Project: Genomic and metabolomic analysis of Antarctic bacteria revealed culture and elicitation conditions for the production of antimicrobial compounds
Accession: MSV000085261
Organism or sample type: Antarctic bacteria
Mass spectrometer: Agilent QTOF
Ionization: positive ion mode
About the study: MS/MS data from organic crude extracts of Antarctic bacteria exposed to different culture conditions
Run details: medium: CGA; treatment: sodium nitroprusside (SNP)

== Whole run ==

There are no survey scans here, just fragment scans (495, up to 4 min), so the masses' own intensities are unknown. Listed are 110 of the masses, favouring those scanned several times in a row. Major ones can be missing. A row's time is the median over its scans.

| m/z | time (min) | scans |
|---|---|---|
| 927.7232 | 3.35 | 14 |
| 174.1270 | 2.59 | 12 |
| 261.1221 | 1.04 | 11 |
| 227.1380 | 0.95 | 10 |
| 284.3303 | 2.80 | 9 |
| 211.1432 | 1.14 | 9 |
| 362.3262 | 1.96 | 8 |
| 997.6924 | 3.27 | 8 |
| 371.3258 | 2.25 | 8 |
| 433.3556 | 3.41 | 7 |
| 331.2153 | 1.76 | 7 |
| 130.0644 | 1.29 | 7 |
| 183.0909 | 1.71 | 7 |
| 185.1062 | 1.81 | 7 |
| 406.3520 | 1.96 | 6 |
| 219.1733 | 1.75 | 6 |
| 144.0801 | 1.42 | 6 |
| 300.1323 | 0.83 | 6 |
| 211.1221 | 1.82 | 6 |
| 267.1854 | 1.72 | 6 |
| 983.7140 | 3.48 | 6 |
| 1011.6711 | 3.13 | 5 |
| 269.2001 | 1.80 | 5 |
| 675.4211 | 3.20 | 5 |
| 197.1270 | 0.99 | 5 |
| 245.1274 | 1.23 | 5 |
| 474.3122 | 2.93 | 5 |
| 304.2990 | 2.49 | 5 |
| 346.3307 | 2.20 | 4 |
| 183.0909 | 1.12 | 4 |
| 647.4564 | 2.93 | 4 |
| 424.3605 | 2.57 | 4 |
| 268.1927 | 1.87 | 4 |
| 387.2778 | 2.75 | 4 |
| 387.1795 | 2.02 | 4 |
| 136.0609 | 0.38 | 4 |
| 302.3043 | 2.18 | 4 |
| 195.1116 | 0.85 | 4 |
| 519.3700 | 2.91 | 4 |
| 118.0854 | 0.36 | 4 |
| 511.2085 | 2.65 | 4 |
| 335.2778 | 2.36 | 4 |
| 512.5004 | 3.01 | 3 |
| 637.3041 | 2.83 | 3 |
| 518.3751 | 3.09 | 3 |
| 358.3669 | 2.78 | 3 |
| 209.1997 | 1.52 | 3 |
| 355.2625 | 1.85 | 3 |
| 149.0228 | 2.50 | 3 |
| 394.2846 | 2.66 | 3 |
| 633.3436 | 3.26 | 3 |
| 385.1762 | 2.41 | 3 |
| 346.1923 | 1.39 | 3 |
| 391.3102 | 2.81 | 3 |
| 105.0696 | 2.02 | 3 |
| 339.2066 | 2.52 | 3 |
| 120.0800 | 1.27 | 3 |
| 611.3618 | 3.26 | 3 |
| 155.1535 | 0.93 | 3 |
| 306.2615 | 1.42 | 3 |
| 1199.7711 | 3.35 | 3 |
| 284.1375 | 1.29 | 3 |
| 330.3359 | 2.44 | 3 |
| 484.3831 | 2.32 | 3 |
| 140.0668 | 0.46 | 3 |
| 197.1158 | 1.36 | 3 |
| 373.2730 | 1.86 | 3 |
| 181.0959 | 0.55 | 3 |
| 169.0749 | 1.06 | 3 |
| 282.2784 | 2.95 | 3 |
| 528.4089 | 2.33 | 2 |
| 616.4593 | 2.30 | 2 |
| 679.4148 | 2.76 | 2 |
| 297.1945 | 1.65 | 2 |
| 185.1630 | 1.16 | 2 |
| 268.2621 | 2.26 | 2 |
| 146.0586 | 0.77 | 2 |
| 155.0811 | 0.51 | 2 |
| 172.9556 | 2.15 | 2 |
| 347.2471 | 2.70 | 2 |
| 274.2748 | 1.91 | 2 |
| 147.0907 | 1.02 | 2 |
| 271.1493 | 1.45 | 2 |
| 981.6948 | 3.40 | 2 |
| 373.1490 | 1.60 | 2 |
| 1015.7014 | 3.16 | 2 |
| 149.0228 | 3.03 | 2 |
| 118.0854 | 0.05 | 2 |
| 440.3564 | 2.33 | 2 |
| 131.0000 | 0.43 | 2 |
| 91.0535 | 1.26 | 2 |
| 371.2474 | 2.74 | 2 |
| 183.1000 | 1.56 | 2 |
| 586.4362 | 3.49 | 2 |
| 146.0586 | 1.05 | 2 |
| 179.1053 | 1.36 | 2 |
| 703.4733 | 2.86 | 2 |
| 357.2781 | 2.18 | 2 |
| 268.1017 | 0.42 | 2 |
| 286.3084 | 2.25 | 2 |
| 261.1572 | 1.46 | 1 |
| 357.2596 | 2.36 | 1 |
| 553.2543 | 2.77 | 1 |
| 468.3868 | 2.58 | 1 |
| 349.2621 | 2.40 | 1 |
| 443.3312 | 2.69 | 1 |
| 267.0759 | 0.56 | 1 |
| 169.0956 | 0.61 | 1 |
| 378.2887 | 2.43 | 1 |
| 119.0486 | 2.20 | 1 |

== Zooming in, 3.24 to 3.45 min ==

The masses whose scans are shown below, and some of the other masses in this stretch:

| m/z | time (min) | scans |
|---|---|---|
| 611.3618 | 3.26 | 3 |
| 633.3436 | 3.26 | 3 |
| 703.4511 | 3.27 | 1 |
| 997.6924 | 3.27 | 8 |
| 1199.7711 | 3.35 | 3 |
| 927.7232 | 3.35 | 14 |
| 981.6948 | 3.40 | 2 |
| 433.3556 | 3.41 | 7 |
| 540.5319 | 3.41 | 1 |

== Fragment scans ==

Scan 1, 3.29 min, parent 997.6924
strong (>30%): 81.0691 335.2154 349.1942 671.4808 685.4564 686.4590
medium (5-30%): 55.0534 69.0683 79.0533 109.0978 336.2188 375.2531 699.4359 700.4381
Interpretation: Ion C57H98NaO12+, likely [M+Na]+ of C57H98O12; structure open. Class: Glycerolipids.
Peak assignments:
  m/z 55.0534 C4H7+
  m/z 69.0683 C5H9+
  m/z 79.0533 C6H7+
  m/z 81.0691 C6H9+
  m/z 335.2154 C18H32NaO4+

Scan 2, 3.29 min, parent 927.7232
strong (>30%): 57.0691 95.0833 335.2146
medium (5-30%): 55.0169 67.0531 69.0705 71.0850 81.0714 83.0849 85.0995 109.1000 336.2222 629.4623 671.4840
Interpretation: Ion formula probably C55H100NaO9+.
Peak assignments:
  m/z 55.0169 C3H3O+
  m/z 57.0691 C4H9+
  m/z 69.0705 C5H9+
  m/z 71.0850 C5H11+
  m/z 83.0849 C6H11+
  m/z 85.0995 C6H13+
  m/z 671.4840 C39H68NaO7+

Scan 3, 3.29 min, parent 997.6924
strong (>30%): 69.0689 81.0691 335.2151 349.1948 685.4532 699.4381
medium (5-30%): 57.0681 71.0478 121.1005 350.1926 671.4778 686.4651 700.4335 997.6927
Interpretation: Ion C57H98NaO12+, likely [M+Na]+ of C57H98O12; structure open. Class: Glycerolipids.
Peak assignments:
  m/z 57.0681 C4H9+
  m/z 69.0689 C5H9+
  m/z 71.0478 C4H7O+
  m/z 81.0691 C6H9+
  m/z 121.1005 C9H13+
  m/z 335.2151 C18H32NaO4+
  m/z 671.4778 C39H68NaO7+
  m/z 997.6927 C57H98NaO12+ precursor

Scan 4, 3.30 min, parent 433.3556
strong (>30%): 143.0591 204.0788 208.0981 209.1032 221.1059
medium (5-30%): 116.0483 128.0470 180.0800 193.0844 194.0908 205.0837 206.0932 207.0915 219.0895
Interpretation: Ion C30H45N2+, likely [M+H]+ of C30H44N2; structure open.
Peak assignments:
  m/z 116.0483 C8H6N+
  m/z 143.0591 C9H7N2+
  m/z 180.0800 C13H10N+
  m/z 204.0788 C15H10N+
  m/z 207.0915 C14H11N2+
  m/z 221.1059 C15H13N2+

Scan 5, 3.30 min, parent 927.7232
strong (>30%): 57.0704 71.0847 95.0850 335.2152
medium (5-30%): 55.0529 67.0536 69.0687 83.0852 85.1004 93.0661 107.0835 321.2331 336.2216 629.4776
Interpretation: Ion formula probably C55H100NaO9+.
Peak assignments:
  m/z 55.0529 C4H7+
  m/z 57.0704 C4H9+
  m/z 67.0536 C5H7+
  m/z 69.0687 C5H9+
  m/z 71.0847 C5H11+
  m/z 83.0852 C6H11+
  m/z 85.1004 C6H13+
  m/z 95.0850 C7H11+
  m/z 335.2152 C18H32NaO4+

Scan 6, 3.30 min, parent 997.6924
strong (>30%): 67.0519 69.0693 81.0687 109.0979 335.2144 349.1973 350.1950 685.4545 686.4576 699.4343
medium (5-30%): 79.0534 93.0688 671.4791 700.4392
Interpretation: Ion C57H98NaO12+, likely [M+Na]+ of C57H98O12; structure open. Class: Glycerolipids.
Peak assignments:
  m/z 69.0693 C5H9+
  m/z 79.0534 C6H7+
  m/z 93.0688 C7H9+
  m/z 699.4343 C37H63O12+

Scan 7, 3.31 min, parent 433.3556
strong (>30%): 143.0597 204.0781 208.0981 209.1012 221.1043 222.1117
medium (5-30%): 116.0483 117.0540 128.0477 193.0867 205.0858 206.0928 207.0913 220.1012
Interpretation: Ion C30H45N2+, likely [M+H]+ of C30H44N2; structure open.
Peak assignments:
  m/z 116.0483 C8H6N+
  m/z 128.0477 C9H6N+
  m/z 143.0597 C9H7N2+
  m/z 204.0781 C15H10N+
  m/z 207.0913 C14H11N2+

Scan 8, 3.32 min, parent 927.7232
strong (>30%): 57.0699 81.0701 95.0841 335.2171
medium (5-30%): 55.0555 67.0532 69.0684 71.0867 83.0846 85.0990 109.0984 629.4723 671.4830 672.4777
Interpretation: Ion formula probably C55H100NaO9+.
Peak assignments:
  m/z 55.0555 C4H7+
  m/z 57.0699 C4H9+
  m/z 69.0684 C5H9+
  m/z 71.0867 C5H11+
  m/z 81.0701 C6H9+
  m/z 83.0846 C6H11+
  m/z 335.2171 C18H32NaO4+
  m/z 671.4830 C39H68NaO7+

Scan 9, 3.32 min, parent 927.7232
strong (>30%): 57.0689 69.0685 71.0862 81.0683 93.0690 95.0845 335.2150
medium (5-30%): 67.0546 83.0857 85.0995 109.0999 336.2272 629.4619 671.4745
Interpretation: Ion formula probably C55H100NaO9+.
Peak assignments:
  m/z 57.0689 C4H9+
  m/z 67.0546 C5H7+
  m/z 69.0685 C5H9+
  m/z 71.0862 C5H11+
  m/z 83.0857 C6H11+
  m/z 85.0995 C6H13+
  m/z 93.0690 C7H9+
  m/z 95.0845 C7H11+
  m/z 335.2150 C18H32NaO4+

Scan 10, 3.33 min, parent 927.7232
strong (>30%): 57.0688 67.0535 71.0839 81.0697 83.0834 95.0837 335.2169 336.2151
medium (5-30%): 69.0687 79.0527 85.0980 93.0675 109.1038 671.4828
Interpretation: Ion formula probably C55H100NaO9+.
Peak assignments:
  m/z 57.0688 C4H9+
  m/z 67.0535 C5H7+
  m/z 69.0687 C5H9+
  m/z 71.0839 C5H11+
  m/z 81.0697 C6H9+
  m/z 335.2169 C18H32NaO4+
  m/z 671.4828 C39H68NaO7+

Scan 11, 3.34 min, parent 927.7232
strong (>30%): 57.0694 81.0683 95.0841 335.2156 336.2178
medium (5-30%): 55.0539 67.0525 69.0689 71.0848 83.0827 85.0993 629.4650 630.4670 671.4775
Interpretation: Ion formula probably C55H100NaO9+.
Peak assignments:
  m/z 55.0539 C4H7+
  m/z 57.0694 C4H9+
  m/z 69.0689 C5H9+
  m/z 71.0848 C5H11+
  m/z 85.0993 C6H13+
  m/z 335.2156 C18H32NaO4+
  m/z 629.4650 C35H65O9+
  m/z 671.4775 C39H68NaO7+

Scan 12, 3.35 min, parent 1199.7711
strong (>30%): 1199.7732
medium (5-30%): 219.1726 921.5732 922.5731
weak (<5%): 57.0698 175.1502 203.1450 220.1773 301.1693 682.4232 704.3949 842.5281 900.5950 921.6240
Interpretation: Likely Antioxidant 1010, CC(C)(C)c1cc(CCC(=O)OCC(COC(=O)CCc2cc(C(C)(C)C)c(O)c(C(C)(C)C)c2)(COC(=O)CCc2cc(C(C)(C)C)c(O)c(C(C)(C)C)c2)COC(=O)CCc2cc(C(C)(C)C)c(O)c(C(C)(C)C)c2)cc(C(C)(C)C)c1O (C73H108O12, [M+Na]+).
Chance of each structure for C73H108O12 [M+Na]+:
  0.87 Antioxidant 1010, CC(C)(C)c1cc(CCC(=O)OCC(COC(=O)CCc2cc(C(C)(C)C)c(O)c(C(C)(C)C)c2)(COC(=O)CCc2cc(C(C)(C)C)c(O)c(C(C)(C)C)c2)COC(=O)CCc2cc(C(C)(C)C)c(O)c(C(C)(C)C)c2)cc(C(C)(C)C)c1O
  0.13 something else
Peak assignments:
  m/z 57.0698 C4H9+ (piece *C(C)(C)C)
  m/z 1199.7732 C73H108NaO12+ precursor

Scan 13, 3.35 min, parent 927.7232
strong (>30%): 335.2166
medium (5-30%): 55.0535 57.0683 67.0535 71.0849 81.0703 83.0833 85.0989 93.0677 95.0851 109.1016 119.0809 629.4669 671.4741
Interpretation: Ion formula probably C55H100NaO9+.
Peak assignments:
  m/z 55.0535 C4H7+
  m/z 57.0683 C4H9+
  m/z 67.0535 C5H7+
  m/z 71.0849 C5H11+
  m/z 81.0703 C6H9+
  m/z 95.0851 C7H11+
  m/z 109.1016 C8H13+
  m/z 335.2166 C18H32NaO4+
  m/z 629.4669 C37H66NaO6+

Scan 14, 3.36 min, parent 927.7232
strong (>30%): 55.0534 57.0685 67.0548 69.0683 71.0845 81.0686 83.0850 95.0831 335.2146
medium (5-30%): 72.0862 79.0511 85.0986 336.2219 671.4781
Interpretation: Ion formula probably C55H100NaO9+.
Peak assignments:
  m/z 55.0534 C4H7+
  m/z 57.0685 C4H9+
  m/z 67.0548 C5H7+
  m/z 69.0683 C5H9+
  m/z 71.0845 C5H11+
  m/z 83.0850 C6H11+
  m/z 671.4781 C39H68NaO7+

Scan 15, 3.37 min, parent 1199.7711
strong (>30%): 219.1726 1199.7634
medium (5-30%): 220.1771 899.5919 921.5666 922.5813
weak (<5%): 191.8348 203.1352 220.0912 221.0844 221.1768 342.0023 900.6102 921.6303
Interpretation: Likely Antioxidant 1010, CC(C)(C)c1cc(CCC(=O)OCC(COC(=O)CCc2cc(C(C)(C)C)c(O)c(C(C)(C)C)c2)(COC(=O)CCc2cc(C(C)(C)C)c(O)c(C(C)(C)C)c2)COC(=O)CCc2cc(C(C)(C)C)c(O)c(C(C)(C)C)c2)cc(C(C)(C)C)c1O (C73H108O12, [M+Na]+). Class: Carboxylic acids and derivatives.
Chance of each structure for C73H108O12 [M+Na]+:
  0.88 Antioxidant 1010, CC(C)(C)c1cc(CCC(=O)OCC(COC(=O)CCc2cc(C(C)(C)C)c(O)c(C(C)(C)C)c2)(COC(=O)CCc2cc(C(C)(C)C)c(O)c(C(C)(C)C)c2)COC(=O)CCc2cc(C(C)(C)C)c(O)c(C(C)(C)C)c2)cc(C(C)(C)C)c1O
  0.12 something else

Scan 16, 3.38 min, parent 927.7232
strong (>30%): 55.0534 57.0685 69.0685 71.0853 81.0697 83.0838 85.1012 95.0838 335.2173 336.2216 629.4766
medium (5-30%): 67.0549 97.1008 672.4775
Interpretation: Ion formula probably C55H100NaO9+.
Peak assignments:
  m/z 55.0534 C4H7+
  m/z 57.0685 C4H9+
  m/z 67.0549 C5H7+
  m/z 69.0685 C5H9+
  m/z 71.0853 C5H11+
  m/z 81.0697 C6H9+
  m/z 83.0838 C6H11+
  m/z 85.1012 C6H13+
  m/z 97.1008 C7H13+

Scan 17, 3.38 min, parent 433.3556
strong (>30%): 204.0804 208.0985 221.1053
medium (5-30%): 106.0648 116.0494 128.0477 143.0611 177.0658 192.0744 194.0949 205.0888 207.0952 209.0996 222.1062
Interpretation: Ion C30H45N2+, likely [M+H]+ of C30H44N2; structure open.
Peak assignments:
  m/z 106.0648 C7H8N+
  m/z 116.0494 C8H6N+
  m/z 128.0477 C9H6N+
  m/z 143.0611 C9H7N2+
  m/z 194.0949 C14H12N+
  m/z 204.0804 C15H10N+
  m/z 221.1053 C15H13N2+

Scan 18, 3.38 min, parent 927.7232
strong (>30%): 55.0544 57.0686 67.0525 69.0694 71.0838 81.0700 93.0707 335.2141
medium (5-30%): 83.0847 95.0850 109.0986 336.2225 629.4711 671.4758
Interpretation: Composition C55H100NaO9+; not identified further. Class: Glycerolipids. This scan alone may not settle the call.
Peak assignments:
  m/z 55.0544 C4H7+
  m/z 57.0686 C4H9+
  m/z 69.0694 C5H9+
  m/z 71.0838 C5H11+
  m/z 81.0700 C6H9+
  m/z 83.0847 C6H11+
  m/z 93.0707 C7H9+
  m/z 95.0850 C7H11+

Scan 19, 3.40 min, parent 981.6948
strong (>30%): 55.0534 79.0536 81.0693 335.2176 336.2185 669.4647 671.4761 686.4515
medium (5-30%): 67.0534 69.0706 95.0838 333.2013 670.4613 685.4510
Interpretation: Ion formula probably C57H98NaO11+.
Peak assignments:
  m/z 55.0534 C4H7+
  m/z 67.0534 C5H7+
  m/z 69.0706 C5H9+
  m/z 79.0536 C6H7+
  m/z 81.0693 C6H9+
  m/z 333.2013 C18H30NaO4+
  m/z 671.4761 C37H67O10+

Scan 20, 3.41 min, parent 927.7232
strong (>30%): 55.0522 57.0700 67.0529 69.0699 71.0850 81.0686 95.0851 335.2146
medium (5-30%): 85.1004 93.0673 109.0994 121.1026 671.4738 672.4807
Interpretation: Ion formula probably C55H100NaO9+.
Peak assignments:
  m/z 57.0700 C4H9+
  m/z 69.0699 C5H9+
  m/z 71.0850 C5H11+
  m/z 85.1004 C6H13+
  m/z 95.0851 C7H11+

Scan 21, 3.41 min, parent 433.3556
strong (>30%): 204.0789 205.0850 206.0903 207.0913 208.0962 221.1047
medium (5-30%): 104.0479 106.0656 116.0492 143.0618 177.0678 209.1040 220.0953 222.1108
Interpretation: Ion C30H45N2+, likely [M+H]+ of C30H44N2; structure open.
Peak assignments:
  m/z 104.0479 C7H6N+
  m/z 106.0656 C7H8N+
  m/z 116.0492 C8H6N+
  m/z 177.0678 C14H9+
  m/z 204.0789 C15H10N+
  m/z 207.0913 C14H11N2+
  m/z 221.1047 C15H13N2+

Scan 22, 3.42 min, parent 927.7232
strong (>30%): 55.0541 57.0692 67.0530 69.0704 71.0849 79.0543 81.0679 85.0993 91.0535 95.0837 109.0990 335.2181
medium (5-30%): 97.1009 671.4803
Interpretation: Ion formula probably C55H100NaO9+.
Peak assignments:
  m/z 55.0541 C4H7+
  m/z 57.0692 C4H9+
  m/z 69.0704 C5H9+
  m/z 71.0849 C5H11+
  m/z 79.0543 C6H7+
  m/z 85.0993 C6H13+
  m/z 91.0535 C7H7+
  m/z 97.1009 C7H13+
  m/z 671.4803 C39H68NaO7+

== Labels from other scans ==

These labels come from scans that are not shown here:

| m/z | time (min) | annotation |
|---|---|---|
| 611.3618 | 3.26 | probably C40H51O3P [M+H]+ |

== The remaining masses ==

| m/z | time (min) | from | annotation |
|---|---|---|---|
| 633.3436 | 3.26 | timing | probably [M+Na]+ of the molecule that gives 611.3618 (C40H51O3P) |
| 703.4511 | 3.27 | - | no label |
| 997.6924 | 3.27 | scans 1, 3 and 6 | probably C57H98O12 [M+Na]+ |
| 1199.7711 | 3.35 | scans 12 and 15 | likely Antioxidant 1010, C73H108O12 [M+Na]+, usually a lab contaminant |
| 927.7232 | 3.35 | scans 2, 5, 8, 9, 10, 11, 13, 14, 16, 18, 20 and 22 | tentatively C55H100NaO9+ |
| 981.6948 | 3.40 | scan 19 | tentatively C57H98NaO11+ |
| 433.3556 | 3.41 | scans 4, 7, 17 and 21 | probably C30H44N2 [M+H]+ |
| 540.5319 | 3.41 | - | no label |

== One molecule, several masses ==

- At 3.26 min, 2 masses probably come from one molecule, C40H51O3P: 611.3618 [M+H]+ and 633.3436 [M+Na]+.